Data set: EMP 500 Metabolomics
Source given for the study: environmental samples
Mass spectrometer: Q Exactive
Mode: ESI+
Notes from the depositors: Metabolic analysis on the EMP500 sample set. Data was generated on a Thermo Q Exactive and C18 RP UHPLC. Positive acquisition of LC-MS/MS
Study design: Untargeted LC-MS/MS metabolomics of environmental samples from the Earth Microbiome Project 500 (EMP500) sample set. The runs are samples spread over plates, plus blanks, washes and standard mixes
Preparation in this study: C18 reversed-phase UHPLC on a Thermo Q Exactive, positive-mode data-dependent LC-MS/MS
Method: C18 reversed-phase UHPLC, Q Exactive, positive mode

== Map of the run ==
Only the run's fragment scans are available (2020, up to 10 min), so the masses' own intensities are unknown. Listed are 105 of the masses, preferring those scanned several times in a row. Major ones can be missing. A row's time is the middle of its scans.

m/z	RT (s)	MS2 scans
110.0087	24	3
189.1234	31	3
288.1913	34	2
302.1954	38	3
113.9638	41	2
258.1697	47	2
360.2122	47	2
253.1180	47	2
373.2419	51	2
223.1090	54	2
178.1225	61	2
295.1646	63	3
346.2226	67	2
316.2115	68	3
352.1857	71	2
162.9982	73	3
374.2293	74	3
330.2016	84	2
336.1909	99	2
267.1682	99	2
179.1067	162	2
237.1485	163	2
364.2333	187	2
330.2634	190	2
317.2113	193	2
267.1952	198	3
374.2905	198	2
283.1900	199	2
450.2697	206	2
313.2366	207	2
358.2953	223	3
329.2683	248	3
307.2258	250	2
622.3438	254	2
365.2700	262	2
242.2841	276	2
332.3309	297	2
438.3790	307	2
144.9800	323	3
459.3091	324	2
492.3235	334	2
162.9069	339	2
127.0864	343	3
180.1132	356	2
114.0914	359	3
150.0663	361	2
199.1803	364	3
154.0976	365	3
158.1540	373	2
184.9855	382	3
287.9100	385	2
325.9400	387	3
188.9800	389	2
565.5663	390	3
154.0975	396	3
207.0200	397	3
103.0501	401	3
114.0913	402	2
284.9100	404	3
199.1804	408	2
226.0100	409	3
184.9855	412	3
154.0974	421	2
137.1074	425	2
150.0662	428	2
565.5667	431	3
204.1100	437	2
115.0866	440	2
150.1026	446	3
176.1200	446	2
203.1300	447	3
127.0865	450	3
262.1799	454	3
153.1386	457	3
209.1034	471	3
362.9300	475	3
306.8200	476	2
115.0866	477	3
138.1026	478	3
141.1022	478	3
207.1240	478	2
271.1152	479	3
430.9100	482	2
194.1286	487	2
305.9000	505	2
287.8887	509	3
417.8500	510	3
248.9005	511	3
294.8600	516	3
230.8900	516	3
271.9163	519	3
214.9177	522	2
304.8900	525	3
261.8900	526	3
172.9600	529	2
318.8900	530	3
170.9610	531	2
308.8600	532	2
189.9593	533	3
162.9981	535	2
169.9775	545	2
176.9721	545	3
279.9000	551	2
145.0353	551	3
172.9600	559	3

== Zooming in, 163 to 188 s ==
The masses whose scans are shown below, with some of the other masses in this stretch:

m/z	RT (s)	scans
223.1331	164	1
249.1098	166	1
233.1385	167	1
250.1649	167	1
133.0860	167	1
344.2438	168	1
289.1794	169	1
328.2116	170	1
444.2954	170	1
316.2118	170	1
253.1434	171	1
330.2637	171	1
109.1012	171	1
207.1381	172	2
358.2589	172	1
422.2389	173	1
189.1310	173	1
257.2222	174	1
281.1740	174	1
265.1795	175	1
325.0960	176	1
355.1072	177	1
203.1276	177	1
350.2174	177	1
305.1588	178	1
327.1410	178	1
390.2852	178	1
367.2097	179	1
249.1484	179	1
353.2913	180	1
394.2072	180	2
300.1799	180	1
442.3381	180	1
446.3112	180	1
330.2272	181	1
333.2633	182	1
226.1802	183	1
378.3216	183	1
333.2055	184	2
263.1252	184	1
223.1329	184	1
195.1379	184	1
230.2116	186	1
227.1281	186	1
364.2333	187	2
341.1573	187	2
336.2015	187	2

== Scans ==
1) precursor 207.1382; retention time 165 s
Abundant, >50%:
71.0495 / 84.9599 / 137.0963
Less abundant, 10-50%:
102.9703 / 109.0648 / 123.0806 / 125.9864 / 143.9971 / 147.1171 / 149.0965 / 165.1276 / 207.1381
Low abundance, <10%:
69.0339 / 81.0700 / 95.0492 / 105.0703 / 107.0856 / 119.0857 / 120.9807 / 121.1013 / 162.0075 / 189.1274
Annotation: Composition C13H19O2+; not identified further. Estimated probability 1.00.
Assigned peaks:
  69.0339 C4H5O+ loss of C9H14O
  71.0495 C4H7O+ loss of C9H12O
  81.0700 C6H9+ loss of C7H10O2
  95.0492 C6H7O+ loss of C7H12O
  105.0703 C8H9+ loss of C5H10O2
  107.0856 C8H11+ loss of C5H8O2
  109.0648 C7H9O+ loss of C6H10O
  119.0857 C9H11+ loss of C4H8O2
  121.1013 C9H13+ loss of C4H6O2
  123.0806 C8H11O+ loss of C5H8O
  137.0963 C9H13O+ loss of C4H6O
  147.1171 C11H15+ loss of C2H4O2
  149.0965 C10H13O+ loss of C3H6O
  165.1276 C11H17O+ loss of C2H2O
  189.1274 C13H17O+ loss of H2O
  207.1381 C13H19O2+ precursor

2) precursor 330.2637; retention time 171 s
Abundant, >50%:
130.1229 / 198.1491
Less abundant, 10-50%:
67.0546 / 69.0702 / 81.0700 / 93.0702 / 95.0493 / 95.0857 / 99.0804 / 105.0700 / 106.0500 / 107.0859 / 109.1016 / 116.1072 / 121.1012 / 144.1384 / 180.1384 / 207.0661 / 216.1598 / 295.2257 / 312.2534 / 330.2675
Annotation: Composition C18H36NO4+; not identified further. Estimated probability 1.00.
Assigned peaks:
  67.0546 C5H7+
  69.0702 C5H9+
  81.0700 C6H9+
  93.0702 C7H9+
  95.0493 C6H7O+
  95.0857 C7H11+
  99.0804 C6H11O+
  105.0700 C8H9+
  106.0500 C3H8NO3+
  107.0859 C8H11+
  109.1016 C8H13+
  116.1072 C6H14NO+
  121.1012 C9H13+
  130.1229 C7H16NO+
  144.1384 C8H18NO+ loss of C10H18O3
  180.1384 C11H18NO+
  198.1491 C11H20NO2+ loss of C7H16O2
  216.1598 C11H22NO3+ loss of C7H14O
  295.2257 C18H31O3+ loss of H2O + NH3
  312.2534 C18H34NO3+ loss of H2O
  330.2675 C18H36NO4+ precursor

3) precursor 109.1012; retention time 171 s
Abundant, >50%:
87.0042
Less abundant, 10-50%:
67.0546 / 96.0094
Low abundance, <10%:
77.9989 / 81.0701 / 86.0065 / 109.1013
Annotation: Composition C8H13+; not identified further. A better scan would help confirm this. Some main peaks are unassigned, so the spectrum may be mixed.

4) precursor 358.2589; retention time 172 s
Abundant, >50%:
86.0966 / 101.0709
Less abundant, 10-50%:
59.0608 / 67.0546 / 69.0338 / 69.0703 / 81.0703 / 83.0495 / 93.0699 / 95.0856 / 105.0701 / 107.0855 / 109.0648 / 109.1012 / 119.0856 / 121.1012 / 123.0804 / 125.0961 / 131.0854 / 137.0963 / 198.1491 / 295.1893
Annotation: Tentative composition C19H36NO5+. Estimated probability 0.53.
Assigned peaks:
  67.0546 C5H7+
  69.0338 C4H5O+
  69.0703 C5H9+
  81.0703 C6H9+
  83.0495 C5H7O+
  86.0966 C5H12N+
  93.0699 C7H9+
  95.0856 C7H11+
  105.0701 C8H9+
  107.0855 C8H11+
  109.0648 C7H9O+
  109.1012 C8H13+
  119.0856 C9H11+
  121.1012 C9H13+
  123.0804 C8H11O+
  125.0961 C8H13O+
  131.0854 C10H11+
  137.0963 C9H13O+
  198.1491 C11H20NO2+ loss of C8H16O3
  295.1893 C17H27O4+

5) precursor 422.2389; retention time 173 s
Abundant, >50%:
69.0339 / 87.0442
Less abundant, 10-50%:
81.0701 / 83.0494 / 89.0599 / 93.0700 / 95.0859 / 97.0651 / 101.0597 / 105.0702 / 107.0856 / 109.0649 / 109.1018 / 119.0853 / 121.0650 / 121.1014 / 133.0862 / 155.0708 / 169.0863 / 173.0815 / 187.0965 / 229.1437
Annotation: Tentative composition C19H36NO9+. Estimated probability 0.80.
Assigned peaks:
  69.0339 C4H5O+
  81.0701 C6H9+
  83.0494 C5H7O+
  87.0442 C4H7O2+
  89.0599 C4H9O2+
  93.0700 C7H9+
  95.0859 C7H11+
  97.0651 C6H9O+
  101.0597 C5H9O2+
  105.0702 C8H9+
  107.0856 C8H11+
  109.0649 C7H9O+
  109.1018 C8H13+
  119.0853 C9H11+
  121.0650 C8H9O+
  121.1014 C9H13+
  133.0862 C6H13O3+
  155.0708 C8H11O3+
  169.0863 C9H13O3+
  173.0815 C8H13O4+
  187.0965 C9H15O4+
  229.1437 C12H21O4+ loss of C7H15NO5

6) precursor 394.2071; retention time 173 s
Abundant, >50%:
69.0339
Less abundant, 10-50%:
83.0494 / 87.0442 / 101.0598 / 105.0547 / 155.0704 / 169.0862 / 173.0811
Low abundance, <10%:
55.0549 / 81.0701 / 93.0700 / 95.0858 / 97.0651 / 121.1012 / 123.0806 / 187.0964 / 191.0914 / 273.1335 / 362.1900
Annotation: Likely formula C17H28O9 ([M+NH4]+, ion C17H32NO9+). Estimated probability 0.97. Class: Carboxylic acids and derivatives.
Assigned peaks:
  55.0549 C4H7+
  69.0339 C4H5O+
  81.0701 C6H9+
  83.0494 C5H7O+
  87.0442 C4H7O2+
  93.0700 C7H9+
  95.0858 C7H11+
  97.0651 C6H9O+
  101.0598 C5H9O2+
  105.0547 C4H9O3+
  121.1012 C9H13+
  123.0806 C8H11O+
  155.0704 C8H11O3+
  169.0862 C9H13O3+
  173.0811 C8H13O4+
  187.0964 C9H15O4+
  191.0914 C8H15O5+
  273.1335 C13H21O6+ loss of C4H11NO3

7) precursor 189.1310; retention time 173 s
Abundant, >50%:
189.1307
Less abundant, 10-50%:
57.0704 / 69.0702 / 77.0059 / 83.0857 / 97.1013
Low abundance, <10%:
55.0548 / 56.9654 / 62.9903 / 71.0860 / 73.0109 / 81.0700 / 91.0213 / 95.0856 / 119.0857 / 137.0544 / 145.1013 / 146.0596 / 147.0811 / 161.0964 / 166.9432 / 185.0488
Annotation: Likely formula C10H20OS ([M+H]+, ion C10H21OS+). Estimated probability 0.88.
Assigned peaks:
  55.0548 C4H7+ loss of C6H14OS
  57.0704 C4H9+ loss of C6H12OS
  62.9903 CH3OS+ loss of C9H18
  69.0702 C5H9+ loss of C5H12OS
  71.0860 C5H11+ loss of C5H10OS
  73.0109 C3H5S+ loss of C7H16O
  77.0059 C2H5OS+ loss of C8H16
  81.0700 C6H9+
  83.0857 C6H11+ loss of C4H10OS
  91.0213 C3H7OS+ loss of C7H14
  95.0856 C7H11+
  97.1013 C7H13+ loss of C3H8OS
  189.1307 C10H21OS+ precursor

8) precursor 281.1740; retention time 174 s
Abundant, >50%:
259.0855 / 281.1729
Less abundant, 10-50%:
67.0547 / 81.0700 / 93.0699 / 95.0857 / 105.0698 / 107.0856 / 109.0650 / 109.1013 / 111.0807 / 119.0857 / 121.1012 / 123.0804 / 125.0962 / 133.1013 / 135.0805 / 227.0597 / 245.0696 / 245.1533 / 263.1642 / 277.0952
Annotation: Composition C16H25O4+; not identified further. Estimated probability 1.00.
Assigned peaks:
  67.0547 C5H7+
  81.0700 C6H9+
  93.0699 C7H9+ loss of C9H16O4
  95.0857 C7H11+ loss of C9H14O4
  105.0698 C8H9+ loss of C8H16O4
  107.0856 C8H11+ loss of C8H14O4
  109.0650 C7H9O+ loss of C9H16O3
  109.1013 C8H13+ loss of C8H12O4
  111.0807 C7H11O+ loss of C9H14O3
  119.0857 C9H11+ loss of C7H14O4
  121.1012 C9H13+ loss of C7H12O4
  123.0804 C8H11O+ loss of C8H14O3
  125.0962 C8H13O+ loss of C8H12O3
  133.1013 C10H13+ loss of C6H12O4
  135.0805 C9H11O+ loss of C7H14O3
  245.1533 C16H21O2+ loss of 2 H2O
  263.1642 C16H23O3+ loss of H2O
  281.1729 C16H25O4+ precursor

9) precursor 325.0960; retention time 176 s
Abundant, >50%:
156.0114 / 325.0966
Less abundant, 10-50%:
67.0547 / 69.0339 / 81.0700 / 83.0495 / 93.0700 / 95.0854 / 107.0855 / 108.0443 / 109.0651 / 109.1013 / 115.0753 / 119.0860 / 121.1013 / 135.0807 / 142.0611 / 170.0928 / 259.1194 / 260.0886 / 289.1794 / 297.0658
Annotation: Likely formula C13H16N4O4S ([M+H]+, ion C13H17N4O4S+). Estimated probability 0.90. Class: Benzene and substituted derivatives. A better scan would help confirm this.
Assigned peaks:
  67.0547 C5H7+
  69.0339 C4H5O+
  81.0700 C6H9+
  83.0495 C5H7O+
  93.0700 C7H9+
  95.0854 C7H11+
  107.0855 C8H11+
  108.0443 C6H6NO+
  109.0651 C7H9O+
  109.1013 C8H13+
  115.0753 C6H11O2+
  119.0860 C9H11+
  121.1013 C9H13+
  135.0807 C9H11O+ loss of C4H6N4O3S
  142.0611 C5H8N3O2+ loss of C8H9NO2S
  156.0114 C6H6NO2S+ loss of C7H11N3O2
  170.0928 C7H12N3O2+ loss of C6H5NO2S
  259.1194 C13H15N4O2+ loss of H2O2S
  297.0658 C11H13N4O4S+ loss of C2H4
  325.0966 C13H17N4O4S+ precursor

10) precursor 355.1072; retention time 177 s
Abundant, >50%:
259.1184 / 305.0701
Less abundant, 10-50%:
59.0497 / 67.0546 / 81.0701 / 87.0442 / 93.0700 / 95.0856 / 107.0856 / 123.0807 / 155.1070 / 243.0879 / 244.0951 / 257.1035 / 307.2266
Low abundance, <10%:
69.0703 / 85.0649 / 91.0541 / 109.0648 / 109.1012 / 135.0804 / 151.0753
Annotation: Likely formula C14H18N4O5S ([M+H]+, ion C14H19N4O5S+). A better scan would help confirm this. Estimated probability 0.90.
Assigned peaks:
  59.0497 C3H7O+
  67.0546 C5H7+
  69.0703 C5H9+
  81.0701 C6H9+
  85.0649 C5H9O+
  87.0442 C4H7O2+
  91.0541 C7H7+
  93.0700 C7H9+
  95.0856 C7H11+
  107.0856 C8H11+
  109.0648 C7H9O+
  109.1012 C8H13+
  123.0807 C8H11O+
  135.0804 C9H11O+
  151.0753 C9H11O2+
  155.1070 C9H15O2+
  243.0879 C12H11N4O2+
  244.0951 C12H12N4O2+•
  257.1035 C13H13N4O2+
  259.1184 C13H15N4O2+ loss of CH4O3S
  305.0701 C13H13N4O3S+

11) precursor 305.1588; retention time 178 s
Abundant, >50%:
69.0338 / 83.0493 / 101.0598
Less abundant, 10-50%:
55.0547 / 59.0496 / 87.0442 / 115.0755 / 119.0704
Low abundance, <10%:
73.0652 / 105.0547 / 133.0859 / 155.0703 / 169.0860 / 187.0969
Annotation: Likely formula C14H24O7 ([M+H]+, ion C14H25O7+). Estimated probability 0.82.
Assigned peaks:
  55.0547 C4H7+
  59.0496 C3H7O+
  69.0338 C4H5O+
  83.0493 C5H7O+
  87.0442 C4H7O2+
  101.0598 C5H9O2+
  105.0547 C4H9O3+
  115.0755 C6H11O2+ loss of C8H14O5
  119.0704 C5H11O3+ loss of C9H14O4
  155.0703 C8H11O3+ loss of C6H14O4
  169.0860 C9H13O3+ loss of C5H12O4

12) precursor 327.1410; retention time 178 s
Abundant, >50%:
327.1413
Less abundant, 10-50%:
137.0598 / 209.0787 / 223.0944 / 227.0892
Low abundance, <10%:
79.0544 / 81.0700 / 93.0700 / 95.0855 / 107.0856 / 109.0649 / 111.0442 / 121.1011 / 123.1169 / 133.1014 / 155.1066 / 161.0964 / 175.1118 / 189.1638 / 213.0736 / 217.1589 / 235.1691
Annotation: Elutes with scan 11, and the two masses fit one molecule, C14H24O7, as [M+H]+ there and [M+Na]+ here. The ion is then C14H24NaO7+.
Assigned peaks:
  79.0544 C6H7+
  81.0700 C6H9+
  93.0700 C7H9+
  95.0855 C7H11+
  107.0856 C8H11+
  109.0649 C7H9O+
  111.0442 C6H7O2+
  121.1011 C9H13+
  123.1169 C9H15+
  133.1014 C10H13+
  137.0598 C8H9O2+
  155.1066 C9H15O2+ loss of C5H9NaO5
  161.0964 C11H13O+
  175.1118 C12H15O+
  209.0787 C9H14NaO4+ loss of C5H10O3
  213.0736 C8H14NaO5+ loss of C6H10O2
  223.0944 C10H16NaO4+ loss of C4H8O3
  227.0892 C9H16NaO5+ loss of C5H8O2
  327.1413 C14H24NaO7+ precursor

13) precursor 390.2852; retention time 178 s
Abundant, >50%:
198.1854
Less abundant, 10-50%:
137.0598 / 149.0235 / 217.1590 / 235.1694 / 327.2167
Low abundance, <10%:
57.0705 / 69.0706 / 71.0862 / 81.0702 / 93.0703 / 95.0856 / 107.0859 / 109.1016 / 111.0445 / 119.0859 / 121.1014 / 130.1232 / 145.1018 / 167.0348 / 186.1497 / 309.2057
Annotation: Tentative composition C20H40NO6+. Estimated probability 0.67.
Assigned peaks:
  57.0705 C4H9+
  69.0706 C5H9+
  71.0862 C5H11+
  81.0702 C6H9+
  93.0703 C7H9+
  95.0856 C7H11+
  107.0859 C8H11+
  109.1016 C8H13+
  111.0445 C6H7O2+
  119.0859 C9H11+
  121.1014 C9H13+
  137.0598 C8H9O2+
  145.1018 C11H13+
  149.0235 C8H5O3+
  167.0348 C8H7O4+
  186.1497 C10H20NO2+
  198.1854 C12H24NO+ loss of C8H16O5
  309.2057 C18H29O4+
  327.2167 C18H31O5+

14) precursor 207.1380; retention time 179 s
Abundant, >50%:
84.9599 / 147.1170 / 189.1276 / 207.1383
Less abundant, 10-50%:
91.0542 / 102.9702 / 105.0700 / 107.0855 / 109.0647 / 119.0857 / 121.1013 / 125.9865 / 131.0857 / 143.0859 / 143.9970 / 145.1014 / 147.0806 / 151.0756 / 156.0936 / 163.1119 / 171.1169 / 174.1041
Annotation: Composition C13H19O2+; not identified further. Estimated probability 1.00.
Assigned peaks:
  91.0542 C7H7+ loss of C6H12O2
  105.0700 C8H9+ loss of C5H10O2
  107.0855 C8H11+ loss of C5H8O2
  109.0647 C7H9O+ loss of C6H10O
  119.0857 C9H11+ loss of C4H8O2
  121.1013 C9H13+ loss of C4H6O2
  131.0857 C10H11+ loss of C3H8O2
  143.0859 C11H11+
  145.1014 C11H13+ loss of C2H6O2
  147.0806 C10H11O+ loss of C3H8O
  147.1170 C11H15+ loss of C2H4O2
  151.0756 C9H11O2+ loss of C4H8
  156.0936 C12H12+•
  163.1119 C11H15O+ loss of C2H4O
  171.1169 C13H15+ loss of 2 H2O
  174.1041 C12H14O+•
  189.1276 C13H17O+ loss of H2O
  207.1383 C13H19O2+ precursor

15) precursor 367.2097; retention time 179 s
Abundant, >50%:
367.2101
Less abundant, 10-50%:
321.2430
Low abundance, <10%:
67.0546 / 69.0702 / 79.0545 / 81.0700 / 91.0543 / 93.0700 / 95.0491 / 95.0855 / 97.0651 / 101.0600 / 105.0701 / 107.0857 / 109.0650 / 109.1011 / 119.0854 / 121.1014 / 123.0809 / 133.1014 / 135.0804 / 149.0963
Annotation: Likely formula C18H32O6 ([M+Na]+, ion C18H32NaO6+). A better scan would help confirm this. Estimated probability 0.80.
Assigned peaks:
  67.0546 C5H7+
  69.0702 C5H9+
  79.0545 C6H7+
  81.0700 C6H9+
  91.0543 C7H7+
  93.0700 C7H9+
  95.0491 C6H7O+
  95.0855 C7H11+
  97.0651 C6H9O+
  101.0600 C5H9O2+
  105.0701 C8H9+
  107.0857 C8H11+
  109.0650 C7H9O+
  109.1011 C8H13+
  119.0854 C9H11+
  121.1014 C9H13+
  123.0809 C8H11O+
  133.1014 C10H13+
  135.0804 C9H11O+
  149.0963 C10H13O+
  367.2101 C18H32NaO6+ precursor

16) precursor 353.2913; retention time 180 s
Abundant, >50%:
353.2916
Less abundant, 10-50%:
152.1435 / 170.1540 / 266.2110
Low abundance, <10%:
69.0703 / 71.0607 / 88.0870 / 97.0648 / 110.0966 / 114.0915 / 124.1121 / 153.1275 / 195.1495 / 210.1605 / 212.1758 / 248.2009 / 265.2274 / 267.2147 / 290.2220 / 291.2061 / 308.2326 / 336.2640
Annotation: Composition C19H37N4O2+; not identified further. Estimated probability 0.90. Class: Carboxylic acids and derivatives.
Assigned peaks:
  69.0703 C5H9+
  71.0607 C3H7N2+
  88.0870 C3H10N3+
  97.0648 C6H9O+
  114.0915 C6H12NO+
  124.1121 C8H14N+
  152.1435 C10H18N+
  153.1275 C10H17O+
  170.1540 C10H20NO+ loss of C9H17N3O
  195.1495 C11H19N2O+ loss of C8H18N2O
  210.1605 C11H20N3O+ loss of C8H17NO
  212.1758 C11H22N3O+ loss of C8H15NO
  248.2009 C16H26NO+ loss of C3H11N3O
  265.2274 C16H29N2O+ loss of C3H8N2O
  266.2110 C16H28NO2+ loss of C3H9N3
  290.2220 C17H28N3O+
  308.2326 C17H30N3O2+ loss of C2H7N
  336.2640 C19H34N3O2+ loss of NH3
  353.2916 C19H37N4O2+ precursor

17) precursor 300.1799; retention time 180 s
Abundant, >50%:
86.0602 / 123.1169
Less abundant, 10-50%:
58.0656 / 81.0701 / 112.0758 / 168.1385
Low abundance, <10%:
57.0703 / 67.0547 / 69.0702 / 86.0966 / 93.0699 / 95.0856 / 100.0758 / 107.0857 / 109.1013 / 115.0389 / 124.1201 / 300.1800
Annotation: Tentative composition C15H26NO5+. Estimated probability 0.81.
Assigned peaks:
  58.0656 C3H8N+
  81.0701 C6H9+
  86.0602 C4H8NO+
  86.0966 C5H12N+
  95.0856 C7H11+
  100.0758 C5H10NO+
  109.1013 C8H13+ loss of C7H13NO5
  112.0758 C6H10NO+ loss of C9H16O4
  123.1169 C9H15+ loss of C6H11NO5
  168.1385 C10H18NO+ loss of C5H8O4
  300.1800 C15H26NO5+ precursor

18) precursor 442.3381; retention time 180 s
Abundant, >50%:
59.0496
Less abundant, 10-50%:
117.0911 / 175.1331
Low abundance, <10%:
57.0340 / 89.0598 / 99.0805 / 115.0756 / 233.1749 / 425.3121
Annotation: Likely PPG (7), CC(O)COC(C)COC(C)COC(C)COC(C)COC(C)COC(C)CO (C21H44O8, [M+NH4]+). Estimated probability 0.85. Class: Organooxygen compounds.
Assigned peaks:
  57.0340 C3H5O+
  59.0496 C3H7O+
  89.0598 C4H9O2+ (*COC(C)CO)
  115.0756 C6H11O2+
  117.0911 C6H13O2+
  175.1331 C9H19O3+
  233.1749 C12H25O4+
Possible structures for C21H44O8 [M+NH4]+ (probability):
  PPG (7), CC(O)COC(C)COC(C)COC(C)COC(C)COC(C)COC(C)CO: 85%
  CC(O)COCC(C)OCC(C)OCC(C)OCC(C)OCC(C)OCC(C)O: 3%
  something else: 12%

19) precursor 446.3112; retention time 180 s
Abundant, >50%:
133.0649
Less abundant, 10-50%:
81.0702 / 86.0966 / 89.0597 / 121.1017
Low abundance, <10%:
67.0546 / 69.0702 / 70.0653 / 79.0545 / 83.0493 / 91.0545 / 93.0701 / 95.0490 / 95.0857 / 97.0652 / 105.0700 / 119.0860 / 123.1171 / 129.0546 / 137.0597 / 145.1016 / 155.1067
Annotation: Tentative composition C23H44NO7+. Estimated probability 0.55.
Assigned peaks:
  67.0546 C5H7+
  69.0702 C5H9+
  70.0653 C4H8N+
  79.0545 C6H7+
  81.0702 C6H9+
  83.0493 C5H7O+
  86.0966 C5H12N+
  89.0597 C4H9O2+
  91.0545 C7H7+
  93.0701 C7H9+
  95.0490 C6H7O+
  95.0857 C7H11+
  97.0652 C6H9O+
  105.0700 C8H9+
  119.0860 C9H11+
  121.1017 C9H13+
  123.1171 C9H15+
  129.0546 C6H9O3+
  133.0649 C9H9O+
  137.0597 C8H9O2+
  145.1016 C11H13+
  155.1067 C9H15O2+

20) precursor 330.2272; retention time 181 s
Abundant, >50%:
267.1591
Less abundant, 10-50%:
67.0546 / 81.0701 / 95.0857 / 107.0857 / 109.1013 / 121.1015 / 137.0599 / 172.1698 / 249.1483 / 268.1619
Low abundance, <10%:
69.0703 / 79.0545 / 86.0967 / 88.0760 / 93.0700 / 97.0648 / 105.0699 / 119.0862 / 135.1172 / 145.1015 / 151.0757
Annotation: Likely formula C17H28O5 ([M+NH4]+, ion C17H32NO5+). Estimated probability 0.76.
Assigned peaks:
  67.0546 C5H7+
  69.0703 C5H9+
  79.0545 C6H7+
  81.0701 C6H9+
  93.0700 C7H9+
  95.0857 C7H11+
  97.0648 C6H9O+
  105.0699 C8H9+
  107.0857 C8H11+
  109.1013 C8H13+
  119.0862 C9H11+
  121.1015 C9H13+
  135.1172 C10H15+ loss of C7H17NO5
  137.0599 C8H9O2+
  145.1015 C11H13+
  151.0757 C9H11O2+
  172.1698 C10H22NO+ loss of C7H10O4
  249.1483 C15H21O3+
  267.1591 C15H23O4+

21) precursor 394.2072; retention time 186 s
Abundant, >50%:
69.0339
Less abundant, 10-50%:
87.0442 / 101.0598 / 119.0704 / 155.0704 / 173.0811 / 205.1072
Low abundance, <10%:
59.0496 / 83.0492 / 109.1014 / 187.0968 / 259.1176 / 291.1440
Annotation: Likely formula C17H28O9 ([M+NH4]+, ion C17H32NO9+). Estimated probability 0.96. Class: Carboxylic acids and derivatives.
Assigned peaks:
  59.0496 C3H7O+
  69.0339 C4H5O+
  87.0442 C4H7O2+
  101.0598 C5H9O2+
  109.1014 C8H13+
  119.0704 C5H11O3+
  155.0704 C8H11O3+
  173.0811 C8H13O4+
  187.0968 C9H15O4+
  205.1072 C9H17O5+ loss of C8H15NO4
  259.1176 C12H19O6+ loss of C5H13NO3
  291.1440 C13H23O7+ loss of C4H9NO2
Possible structures for C17H28O9 [M+NH4]+ (probability):
  COC(=O)CC(C)OC(=O)CC(C)OC(=O)CC(C)OC(=O)CC(C)O (in silico): 18%
  something else: 82%

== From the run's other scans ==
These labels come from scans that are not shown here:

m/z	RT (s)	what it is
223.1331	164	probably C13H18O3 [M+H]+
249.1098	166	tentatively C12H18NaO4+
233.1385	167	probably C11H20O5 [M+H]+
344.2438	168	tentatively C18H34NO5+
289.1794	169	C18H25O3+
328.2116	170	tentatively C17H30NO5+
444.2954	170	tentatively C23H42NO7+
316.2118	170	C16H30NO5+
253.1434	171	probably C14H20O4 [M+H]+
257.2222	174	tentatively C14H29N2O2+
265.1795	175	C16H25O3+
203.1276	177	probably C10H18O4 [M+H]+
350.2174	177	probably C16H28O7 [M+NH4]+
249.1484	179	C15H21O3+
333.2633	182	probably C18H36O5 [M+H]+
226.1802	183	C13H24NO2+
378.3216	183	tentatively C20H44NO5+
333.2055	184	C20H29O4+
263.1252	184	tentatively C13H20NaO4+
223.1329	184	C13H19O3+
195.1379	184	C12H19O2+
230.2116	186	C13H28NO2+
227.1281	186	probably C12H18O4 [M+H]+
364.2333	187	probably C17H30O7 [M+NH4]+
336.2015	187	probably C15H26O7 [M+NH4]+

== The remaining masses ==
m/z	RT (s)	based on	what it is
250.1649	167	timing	probably [M+NH4]+ of the molecule that gives 233.1385 (C11H20O5)
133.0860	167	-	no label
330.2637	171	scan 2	C18H36NO4+
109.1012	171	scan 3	probably C8H13+ (the spectrum may be mixed)
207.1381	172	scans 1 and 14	C13H19O2+
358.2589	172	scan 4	tentatively C19H36NO5+
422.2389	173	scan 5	tentatively C19H36NO9+
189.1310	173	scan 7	probably C10H20OS [M+H]+
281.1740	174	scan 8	C16H25O4+
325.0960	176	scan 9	probably C13H16N4O4S [M+H]+
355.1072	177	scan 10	probably C14H18N4O5S [M+H]+
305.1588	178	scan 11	probably C14H24O7 [M+H]+
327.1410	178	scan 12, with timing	probably [M+Na]+ of the molecule that gives 305.1588 (C14H24O7)
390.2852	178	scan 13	tentatively C20H40NO6+
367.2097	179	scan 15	probably C18H32O6 [M+Na]+
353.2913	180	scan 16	C19H37N4O2+
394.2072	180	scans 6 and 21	probably C17H28O9 [M+NH4]+
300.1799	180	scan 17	tentatively C15H26NO5+
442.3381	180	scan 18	likely PPG (7), C21H44O8 [M+NH4]+, usually a lab contaminant
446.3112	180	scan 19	tentatively C23H44NO7+
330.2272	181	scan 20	probably C17H28O5 [M+NH4]+
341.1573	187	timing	probably [M+Na]+ of the molecule that gives 336.2015 (C15H26O7)

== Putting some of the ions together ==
- At 167 s, 2 masses probably come from one molecule, C11H20O5: 233.1385 [M+H]+ and 250.1649 [M+NH4]+.
- At 178 s, 2 masses probably come from one molecule, C14H24O7: 305.1588 [M+H]+ and 327.1410 [M+Na]+.
- At 187 s, 2 masses probably come from one molecule, C15H26O7: 336.2015 [M+NH4]+ and 341.1573 [M+Na]+.